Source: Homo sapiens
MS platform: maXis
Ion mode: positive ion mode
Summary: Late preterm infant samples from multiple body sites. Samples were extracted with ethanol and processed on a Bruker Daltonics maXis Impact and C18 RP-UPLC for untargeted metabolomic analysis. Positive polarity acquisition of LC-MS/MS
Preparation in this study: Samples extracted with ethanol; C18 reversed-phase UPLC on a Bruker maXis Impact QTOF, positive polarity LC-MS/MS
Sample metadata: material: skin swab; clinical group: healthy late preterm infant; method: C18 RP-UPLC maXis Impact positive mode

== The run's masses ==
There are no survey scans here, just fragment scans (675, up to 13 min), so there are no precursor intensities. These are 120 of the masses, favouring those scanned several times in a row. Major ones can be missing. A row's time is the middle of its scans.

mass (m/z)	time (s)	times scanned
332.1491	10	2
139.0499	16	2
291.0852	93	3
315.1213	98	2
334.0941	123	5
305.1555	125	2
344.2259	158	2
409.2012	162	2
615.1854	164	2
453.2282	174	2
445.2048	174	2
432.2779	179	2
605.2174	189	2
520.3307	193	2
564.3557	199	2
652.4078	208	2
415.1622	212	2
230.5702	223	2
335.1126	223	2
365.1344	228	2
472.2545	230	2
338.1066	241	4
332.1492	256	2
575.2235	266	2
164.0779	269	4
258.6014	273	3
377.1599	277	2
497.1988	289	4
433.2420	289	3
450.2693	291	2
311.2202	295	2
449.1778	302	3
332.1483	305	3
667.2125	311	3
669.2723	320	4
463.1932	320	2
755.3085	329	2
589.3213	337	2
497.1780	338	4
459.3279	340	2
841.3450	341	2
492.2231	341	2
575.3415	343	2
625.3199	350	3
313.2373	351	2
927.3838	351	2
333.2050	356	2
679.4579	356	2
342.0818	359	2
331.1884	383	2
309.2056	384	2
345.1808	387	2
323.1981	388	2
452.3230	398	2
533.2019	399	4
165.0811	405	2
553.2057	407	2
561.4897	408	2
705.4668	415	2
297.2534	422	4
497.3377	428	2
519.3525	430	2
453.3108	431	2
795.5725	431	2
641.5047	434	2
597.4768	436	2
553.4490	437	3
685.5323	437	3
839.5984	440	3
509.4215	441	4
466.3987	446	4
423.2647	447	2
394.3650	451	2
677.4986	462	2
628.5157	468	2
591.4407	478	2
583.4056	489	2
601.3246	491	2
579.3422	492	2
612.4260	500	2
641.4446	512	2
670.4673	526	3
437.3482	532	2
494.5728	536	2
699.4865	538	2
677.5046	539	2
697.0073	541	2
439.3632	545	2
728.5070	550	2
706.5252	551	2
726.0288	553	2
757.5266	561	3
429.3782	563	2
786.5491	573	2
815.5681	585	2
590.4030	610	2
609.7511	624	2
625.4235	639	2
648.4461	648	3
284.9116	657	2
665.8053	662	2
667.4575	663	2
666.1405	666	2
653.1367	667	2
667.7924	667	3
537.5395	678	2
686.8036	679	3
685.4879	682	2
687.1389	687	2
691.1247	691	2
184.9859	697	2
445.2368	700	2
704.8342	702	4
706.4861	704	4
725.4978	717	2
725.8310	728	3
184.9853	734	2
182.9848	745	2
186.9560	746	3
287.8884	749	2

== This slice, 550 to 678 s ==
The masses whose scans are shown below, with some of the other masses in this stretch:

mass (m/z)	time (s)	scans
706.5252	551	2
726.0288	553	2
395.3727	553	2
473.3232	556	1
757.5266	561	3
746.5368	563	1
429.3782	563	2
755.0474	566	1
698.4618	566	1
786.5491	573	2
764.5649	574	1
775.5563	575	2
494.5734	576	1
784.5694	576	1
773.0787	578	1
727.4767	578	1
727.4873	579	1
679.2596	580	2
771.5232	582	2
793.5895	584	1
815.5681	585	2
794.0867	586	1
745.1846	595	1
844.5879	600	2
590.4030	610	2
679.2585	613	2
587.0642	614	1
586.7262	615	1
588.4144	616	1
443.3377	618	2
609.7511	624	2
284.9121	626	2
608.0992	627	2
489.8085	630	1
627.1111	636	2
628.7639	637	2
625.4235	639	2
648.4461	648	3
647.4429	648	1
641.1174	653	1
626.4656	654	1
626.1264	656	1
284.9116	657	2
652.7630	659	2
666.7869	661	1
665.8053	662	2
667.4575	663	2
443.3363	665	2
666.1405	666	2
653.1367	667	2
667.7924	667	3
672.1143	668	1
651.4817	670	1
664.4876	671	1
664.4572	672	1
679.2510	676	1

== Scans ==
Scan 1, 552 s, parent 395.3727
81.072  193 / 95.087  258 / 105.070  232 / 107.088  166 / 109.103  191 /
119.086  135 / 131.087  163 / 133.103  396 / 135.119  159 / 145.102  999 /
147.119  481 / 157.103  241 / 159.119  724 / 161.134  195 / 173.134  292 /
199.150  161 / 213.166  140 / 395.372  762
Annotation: Best ion formula, uncertain: C29H47+. This scan alone may not settle the call.
Assigned peaks:
  m/z 81.072 C6H9+
  m/z 95.087 C7H11+
  m/z 105.070 C8H9+
  m/z 109.103 C8H13+
  m/z 119.086 C9H11+
  m/z 131.087 C10H11+
  m/z 133.103 C10H13+
  m/z 145.102 C11H13+
  m/z 147.119 C11H15+
  m/z 157.103 C12H13+
  m/z 161.134 C12H17+
  m/z 173.134 C13H17+
  m/z 199.150 C15H19+
  m/z 213.166 C16H21+
  m/z 395.372 C29H47+ (precursor)
Ranked candidates:
  Ikshusterol, CCC(CCC(C)C1CCC2C3C(O)C=C4CC(O)CCC4(C)C3CCC12C)C(C)C as [M+H-2H2O]+, p=0.13
  Stigmast-4-ene-3,6-diol, CCC(CCC(C)C1CCC2C3CC(O)C4=CC(O)CCC4(C)C3CCC12C)C(C)C as [M+H-2H2O]+, p=0.03
  CCC(CCC(C)C1CCC2C3C=CC4=CC=CCC4(C)C3CCC12C)C(C)C as [M+H]+, p=0.03
  other, p=0.81

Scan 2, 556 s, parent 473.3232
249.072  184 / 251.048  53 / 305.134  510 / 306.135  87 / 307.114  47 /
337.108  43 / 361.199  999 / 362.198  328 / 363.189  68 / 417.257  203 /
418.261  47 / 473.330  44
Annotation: Best ion formula, uncertain: C29H46O3P+. This scan alone may not settle the call.

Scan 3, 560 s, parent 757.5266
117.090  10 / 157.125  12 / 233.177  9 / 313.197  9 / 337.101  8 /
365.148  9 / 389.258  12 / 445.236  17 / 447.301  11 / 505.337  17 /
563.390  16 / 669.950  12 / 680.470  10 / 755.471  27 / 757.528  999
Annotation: Best ion formula, uncertain: C42H75N2NaO6P+. This ion alone may not settle the call.
Assigned peaks:
  m/z 117.090 C6H13O2+
  m/z 757.528 C42H75N2NaO6P+ (precursor)

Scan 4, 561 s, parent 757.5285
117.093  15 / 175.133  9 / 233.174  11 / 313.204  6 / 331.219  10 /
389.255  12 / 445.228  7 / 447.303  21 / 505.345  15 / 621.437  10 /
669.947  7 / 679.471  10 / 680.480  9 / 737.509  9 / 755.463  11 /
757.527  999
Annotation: Best ion formula, uncertain: C42H75N2NaO6P+. This ion alone may not settle the call.
Assigned peaks:
  m/z 117.093 C6H13O2+
  m/z 175.133 C9H19O3+
  m/z 757.527 C42H75N2NaO6P+ (precursor)

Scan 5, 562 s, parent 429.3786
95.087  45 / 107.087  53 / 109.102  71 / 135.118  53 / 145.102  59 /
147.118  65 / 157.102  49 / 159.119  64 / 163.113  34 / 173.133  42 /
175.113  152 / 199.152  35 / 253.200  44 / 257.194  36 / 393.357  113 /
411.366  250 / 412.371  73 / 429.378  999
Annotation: [M+H]+ of C29H48O2; a weak lead is CCC(CCC(C)C1CCC2C3C(=O)C=C4CC(O)CCC4(C)C3CCC12C)C(C)C or something close to it. Class: Steroids and steroid derivatives.
Assigned peaks:
  m/z 95.087 C7H11+
  m/z 107.087 C8H11+
  m/z 109.102 C8H13+
  m/z 135.118 C10H15+
  m/z 145.102 C11H13+
  m/z 147.118 C11H15+
  m/z 157.102 C12H13+
  m/z 159.119 C12H15+
  m/z 163.113 C11H15O+
  m/z 173.133 C13H17+
  m/z 175.113 C12H15O+
  m/z 393.357 C29H45+ (2 H2O lost)
  m/z 411.366 C29H47O+ (H2O lost)
  m/z 429.378 C29H49O2+ (precursor)
Ranked candidates for C29H48O2 [M+H]+:
  CCC(CCC(C)C1CCC2C3C(=O)C=C4CC(O)CCC4(C)C3CCC12C)C(C)C, p=0.35
  CCC(CCC(C)C1CCC2C3C(C=O)=C4CC(O)CCC4(C)C3CCC12C)C(C)C, p=0.07
  Stigmastane-3,6-dione, CCC(CCC(C)C1CCC2C3CC(=O)C4CC(=O)CCC4(C)C3CCC12C)C(C)C, p=0.05
  other, p=0.53

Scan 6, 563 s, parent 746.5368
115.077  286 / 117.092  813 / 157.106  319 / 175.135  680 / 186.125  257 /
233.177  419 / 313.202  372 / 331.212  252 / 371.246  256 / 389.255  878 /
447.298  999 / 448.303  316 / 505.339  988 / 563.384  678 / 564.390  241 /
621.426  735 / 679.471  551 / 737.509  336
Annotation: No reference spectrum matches. No formula scored well. Low-mass fragments fit 115.077 C6H11O2+.

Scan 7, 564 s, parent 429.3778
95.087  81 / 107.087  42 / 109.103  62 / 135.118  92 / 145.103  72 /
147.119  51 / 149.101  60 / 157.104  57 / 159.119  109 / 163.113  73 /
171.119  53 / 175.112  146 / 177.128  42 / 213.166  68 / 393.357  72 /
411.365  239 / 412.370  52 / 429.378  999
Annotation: Likely formula C29H48O2 ([M+H]+, ion C29H49O2+). Class: Steroids and steroid derivatives. This scan alone may not settle the call.
Assigned peaks:
  m/z 95.087 C7H11+
  m/z 107.087 C8H11+
  m/z 109.103 C8H13+
  m/z 135.118 C10H15+
  m/z 147.119 C11H15+
  m/z 163.113 C11H15O+
  m/z 171.119 C13H15+
  m/z 175.112 C12H15O+
  m/z 177.128 C12H17O+
  m/z 213.166 C16H21+
  m/z 393.357 C29H45+ (2 H2O lost)
  m/z 411.365 C29H47O+ (H2O lost)
  m/z 429.378 C29H49O2+ (precursor)
Ranked candidates for C29H48O2 [M+H]+:
  CCC(CCC(C)C1CCC2C3C(=O)C=C4CC(O)CCC4(C)C3CCC12C)C(C)C, p=0.27
  CCC(CCC(C)C1CCC2C3C(C=O)=C4CC(O)CCC4(C)C3CCC12C)C(C)C, p=0.08
  Stigmastane-3,6-dione, CCC(CCC(C)C1CCC2C3CC(=O)C4CC(=O)CCC4(C)C3CCC12C)C(C)C, p=0.04
  CCC(CCC(C)C1CCC2C3C(=O)C(=O)C4CCCCC4(C)C3CCC12C)C(C)C, p=0.03
  other, p=0.58

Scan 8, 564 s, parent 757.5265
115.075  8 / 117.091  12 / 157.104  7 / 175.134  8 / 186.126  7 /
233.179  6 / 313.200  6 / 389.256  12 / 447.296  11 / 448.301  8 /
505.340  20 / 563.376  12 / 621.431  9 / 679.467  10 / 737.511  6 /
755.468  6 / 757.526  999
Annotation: Best ion formula, uncertain: C42H75N2NaO6P+. This ion alone may not settle the call.
Assigned peaks:
  m/z 115.075 C6H11O2+
  m/z 117.091 C6H13O2+
  m/z 186.126 C11H17NNa+
  m/z 757.526 C42H75N2NaO6P+ (precursor)

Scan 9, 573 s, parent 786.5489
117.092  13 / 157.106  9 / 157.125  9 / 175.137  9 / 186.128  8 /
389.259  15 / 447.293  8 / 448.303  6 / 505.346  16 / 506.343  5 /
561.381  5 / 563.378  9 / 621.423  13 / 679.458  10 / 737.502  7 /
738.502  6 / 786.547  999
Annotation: Tentatively the lipid PC O-36:6 (C44H78NO7P, [M+Na]+). This ion alone may not settle the call.
Assigned peaks:
  m/z 117.092 C6H13O2+
  m/z 786.547 C44H78NNaO7P+ (precursor)

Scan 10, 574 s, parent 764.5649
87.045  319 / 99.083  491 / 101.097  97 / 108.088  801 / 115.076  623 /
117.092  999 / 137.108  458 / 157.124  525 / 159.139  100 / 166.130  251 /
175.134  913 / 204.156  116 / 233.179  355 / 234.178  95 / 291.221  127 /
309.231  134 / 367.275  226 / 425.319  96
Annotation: Appears at about the same time as scan 9, and together they fit one molecule, C44H78NO7P, as [M+Na]+ there and [M+H]+ here. Tentatively the lipid PC O-36:6 (C44H78NO7P, [M+H]+). This scan alone may not settle the call.
Assigned peaks:
  m/z 87.045 C4H7O2+
  m/z 101.097 C6H13O+
  m/z 115.076 C6H11O2+
  m/z 117.092 C6H13O2+
  m/z 157.124 C9H17O2+
  m/z 159.139 C9H19O2+
  m/z 175.134 C9H19O3+
  m/z 425.319 C25H46O3P+

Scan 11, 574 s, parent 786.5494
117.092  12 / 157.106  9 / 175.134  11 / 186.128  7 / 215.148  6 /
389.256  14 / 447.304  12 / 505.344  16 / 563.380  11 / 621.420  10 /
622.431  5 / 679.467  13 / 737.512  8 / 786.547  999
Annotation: Tentatively the lipid PC O-36:6 (C44H78NO7P, [M+Na]+). This ion alone may not settle the call.
Assigned peaks:
  m/z 117.092 C6H13O2+
  m/z 175.134 C9H19O3+
  m/z 186.128 C13H16N+
  m/z 786.547 C44H78NNaO7P+ (precursor)

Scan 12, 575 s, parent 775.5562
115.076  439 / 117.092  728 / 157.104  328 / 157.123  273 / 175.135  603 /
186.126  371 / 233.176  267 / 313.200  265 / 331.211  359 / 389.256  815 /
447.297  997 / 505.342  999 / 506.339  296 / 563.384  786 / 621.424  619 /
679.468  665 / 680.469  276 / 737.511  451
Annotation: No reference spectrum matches. No formula scored well.

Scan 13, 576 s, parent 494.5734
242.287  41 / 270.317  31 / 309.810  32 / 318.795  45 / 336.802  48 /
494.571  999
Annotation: Reads as inorganic or metal-containing ion. This scan alone may not settle the call.

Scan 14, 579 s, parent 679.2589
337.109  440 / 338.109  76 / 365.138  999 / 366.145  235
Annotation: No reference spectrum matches. Formula candidates: C33H43O15+, score 0.32.

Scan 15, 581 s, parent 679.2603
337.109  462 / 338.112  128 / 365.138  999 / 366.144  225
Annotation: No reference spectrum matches. Formula candidates: C33H43O15+, score 0.36.

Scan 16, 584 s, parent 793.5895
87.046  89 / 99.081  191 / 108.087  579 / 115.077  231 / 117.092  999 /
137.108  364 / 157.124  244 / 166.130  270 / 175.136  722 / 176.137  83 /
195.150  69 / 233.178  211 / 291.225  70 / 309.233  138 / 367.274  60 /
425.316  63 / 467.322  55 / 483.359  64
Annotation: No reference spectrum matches. No formula scored well. Low-mass fragments fit 137.108 C8H13N2+, 87.046 C4H7O2+.

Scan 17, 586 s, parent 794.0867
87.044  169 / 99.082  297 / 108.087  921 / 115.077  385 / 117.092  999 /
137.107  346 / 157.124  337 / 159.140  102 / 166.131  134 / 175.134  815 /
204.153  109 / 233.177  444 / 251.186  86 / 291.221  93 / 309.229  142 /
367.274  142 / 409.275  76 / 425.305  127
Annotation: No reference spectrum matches. No formula scored well. Low-mass fragments fit 99.082 C6H11O+, 87.044 C4H7O2+.

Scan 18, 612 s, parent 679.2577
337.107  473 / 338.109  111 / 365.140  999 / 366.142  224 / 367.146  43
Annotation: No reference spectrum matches. Formula candidates: C33H43O15+, score 0.27.

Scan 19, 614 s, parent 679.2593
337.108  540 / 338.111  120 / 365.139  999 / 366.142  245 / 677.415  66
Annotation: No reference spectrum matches. Formula candidates: C33H43O15+, score 0.33.

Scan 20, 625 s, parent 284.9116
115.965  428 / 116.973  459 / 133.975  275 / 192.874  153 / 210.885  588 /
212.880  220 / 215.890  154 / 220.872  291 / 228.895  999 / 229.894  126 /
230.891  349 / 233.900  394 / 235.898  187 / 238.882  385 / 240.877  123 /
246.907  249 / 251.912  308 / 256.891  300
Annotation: Reads as inorganic or metal-containing ion.

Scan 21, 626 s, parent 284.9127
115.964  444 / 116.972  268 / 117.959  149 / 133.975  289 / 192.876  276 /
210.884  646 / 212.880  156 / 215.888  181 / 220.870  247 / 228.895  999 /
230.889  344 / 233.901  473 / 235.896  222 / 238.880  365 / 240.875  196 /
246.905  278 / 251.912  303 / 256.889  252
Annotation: Reads as inorganic or metal-containing ion.

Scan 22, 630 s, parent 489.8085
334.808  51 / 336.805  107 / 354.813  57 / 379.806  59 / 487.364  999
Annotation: Reads as inorganic or metal-containing ion.

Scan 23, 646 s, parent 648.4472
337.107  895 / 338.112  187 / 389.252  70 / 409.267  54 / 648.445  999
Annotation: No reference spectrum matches. Formula candidates: C37H62NO8+, score 0.31.

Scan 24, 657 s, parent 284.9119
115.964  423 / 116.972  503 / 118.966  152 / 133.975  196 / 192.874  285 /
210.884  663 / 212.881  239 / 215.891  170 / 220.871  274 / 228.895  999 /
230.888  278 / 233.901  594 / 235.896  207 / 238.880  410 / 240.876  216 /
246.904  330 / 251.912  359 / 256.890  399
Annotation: Reads as inorganic or metal-containing ion.

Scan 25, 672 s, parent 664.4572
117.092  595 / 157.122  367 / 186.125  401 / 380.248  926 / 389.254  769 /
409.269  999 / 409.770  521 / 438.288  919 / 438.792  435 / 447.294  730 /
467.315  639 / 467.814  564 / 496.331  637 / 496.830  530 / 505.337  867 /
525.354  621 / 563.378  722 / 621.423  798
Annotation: Best ion formula, uncertain: C42H64O4P+. The selected precursor is its M+1 isotope peak.

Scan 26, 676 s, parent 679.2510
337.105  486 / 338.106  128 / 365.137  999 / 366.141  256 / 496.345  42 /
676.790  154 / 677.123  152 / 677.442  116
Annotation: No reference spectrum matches. No formula scored well.

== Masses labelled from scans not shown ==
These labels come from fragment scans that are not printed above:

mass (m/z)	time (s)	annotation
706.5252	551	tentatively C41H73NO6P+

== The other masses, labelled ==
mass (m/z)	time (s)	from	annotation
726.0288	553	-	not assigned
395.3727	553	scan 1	tentatively C29H47+
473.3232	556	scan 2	tentatively C29H46O3P+
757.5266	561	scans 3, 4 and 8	tentatively C42H75N2NaO6P+
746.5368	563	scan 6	not assigned
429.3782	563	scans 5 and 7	tentatively CCC(CCC(C)C1CCC2C3C(=O)C=C4CC(O)CCC4(C)C3CCC12C)C(C)C or an isomer, C29H48O2 [M+H]+
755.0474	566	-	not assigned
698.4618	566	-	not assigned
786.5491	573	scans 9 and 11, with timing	probably [M+Na]+ of the molecule that gives 764.5649 (tentatively PC O-36:6)
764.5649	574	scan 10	tentatively PC O-36:6, C44H78NO7P [M+H]+
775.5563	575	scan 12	not assigned
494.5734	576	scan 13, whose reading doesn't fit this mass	not assigned
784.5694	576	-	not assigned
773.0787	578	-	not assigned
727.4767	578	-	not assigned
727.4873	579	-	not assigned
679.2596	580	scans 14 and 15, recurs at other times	not assigned (perhaps background, or a peak's tail)
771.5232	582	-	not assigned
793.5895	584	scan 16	not assigned
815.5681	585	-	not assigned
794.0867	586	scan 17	not assigned
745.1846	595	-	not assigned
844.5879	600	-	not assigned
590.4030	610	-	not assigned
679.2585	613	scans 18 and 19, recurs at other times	not assigned (perhaps background, or a peak's tail)
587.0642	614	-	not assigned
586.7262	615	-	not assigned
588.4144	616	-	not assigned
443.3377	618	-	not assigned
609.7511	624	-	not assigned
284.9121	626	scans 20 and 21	probably an inorganic or metal-containing ion
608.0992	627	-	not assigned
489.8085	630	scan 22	probably an inorganic or metal-containing ion
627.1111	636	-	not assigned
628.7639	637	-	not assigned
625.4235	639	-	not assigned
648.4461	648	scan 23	not assigned
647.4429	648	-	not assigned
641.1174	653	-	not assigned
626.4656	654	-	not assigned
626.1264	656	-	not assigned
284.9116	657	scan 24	probably an inorganic or metal-containing ion
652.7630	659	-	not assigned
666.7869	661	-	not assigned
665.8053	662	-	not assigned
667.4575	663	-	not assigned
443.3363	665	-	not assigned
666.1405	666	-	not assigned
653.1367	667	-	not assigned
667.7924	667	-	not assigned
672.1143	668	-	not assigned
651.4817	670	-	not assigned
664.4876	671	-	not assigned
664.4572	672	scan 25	perhaps an isotope peak of C42H64O4P+
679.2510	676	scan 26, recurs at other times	not assigned (perhaps background, or a peak's tail)

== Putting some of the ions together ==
- At 574 s, 2 masses probably come from one molecule, tentatively PC O-36:6 (C44H78NO7P): 764.5649 [M+H]+ and 786.5491 [M+Na]+.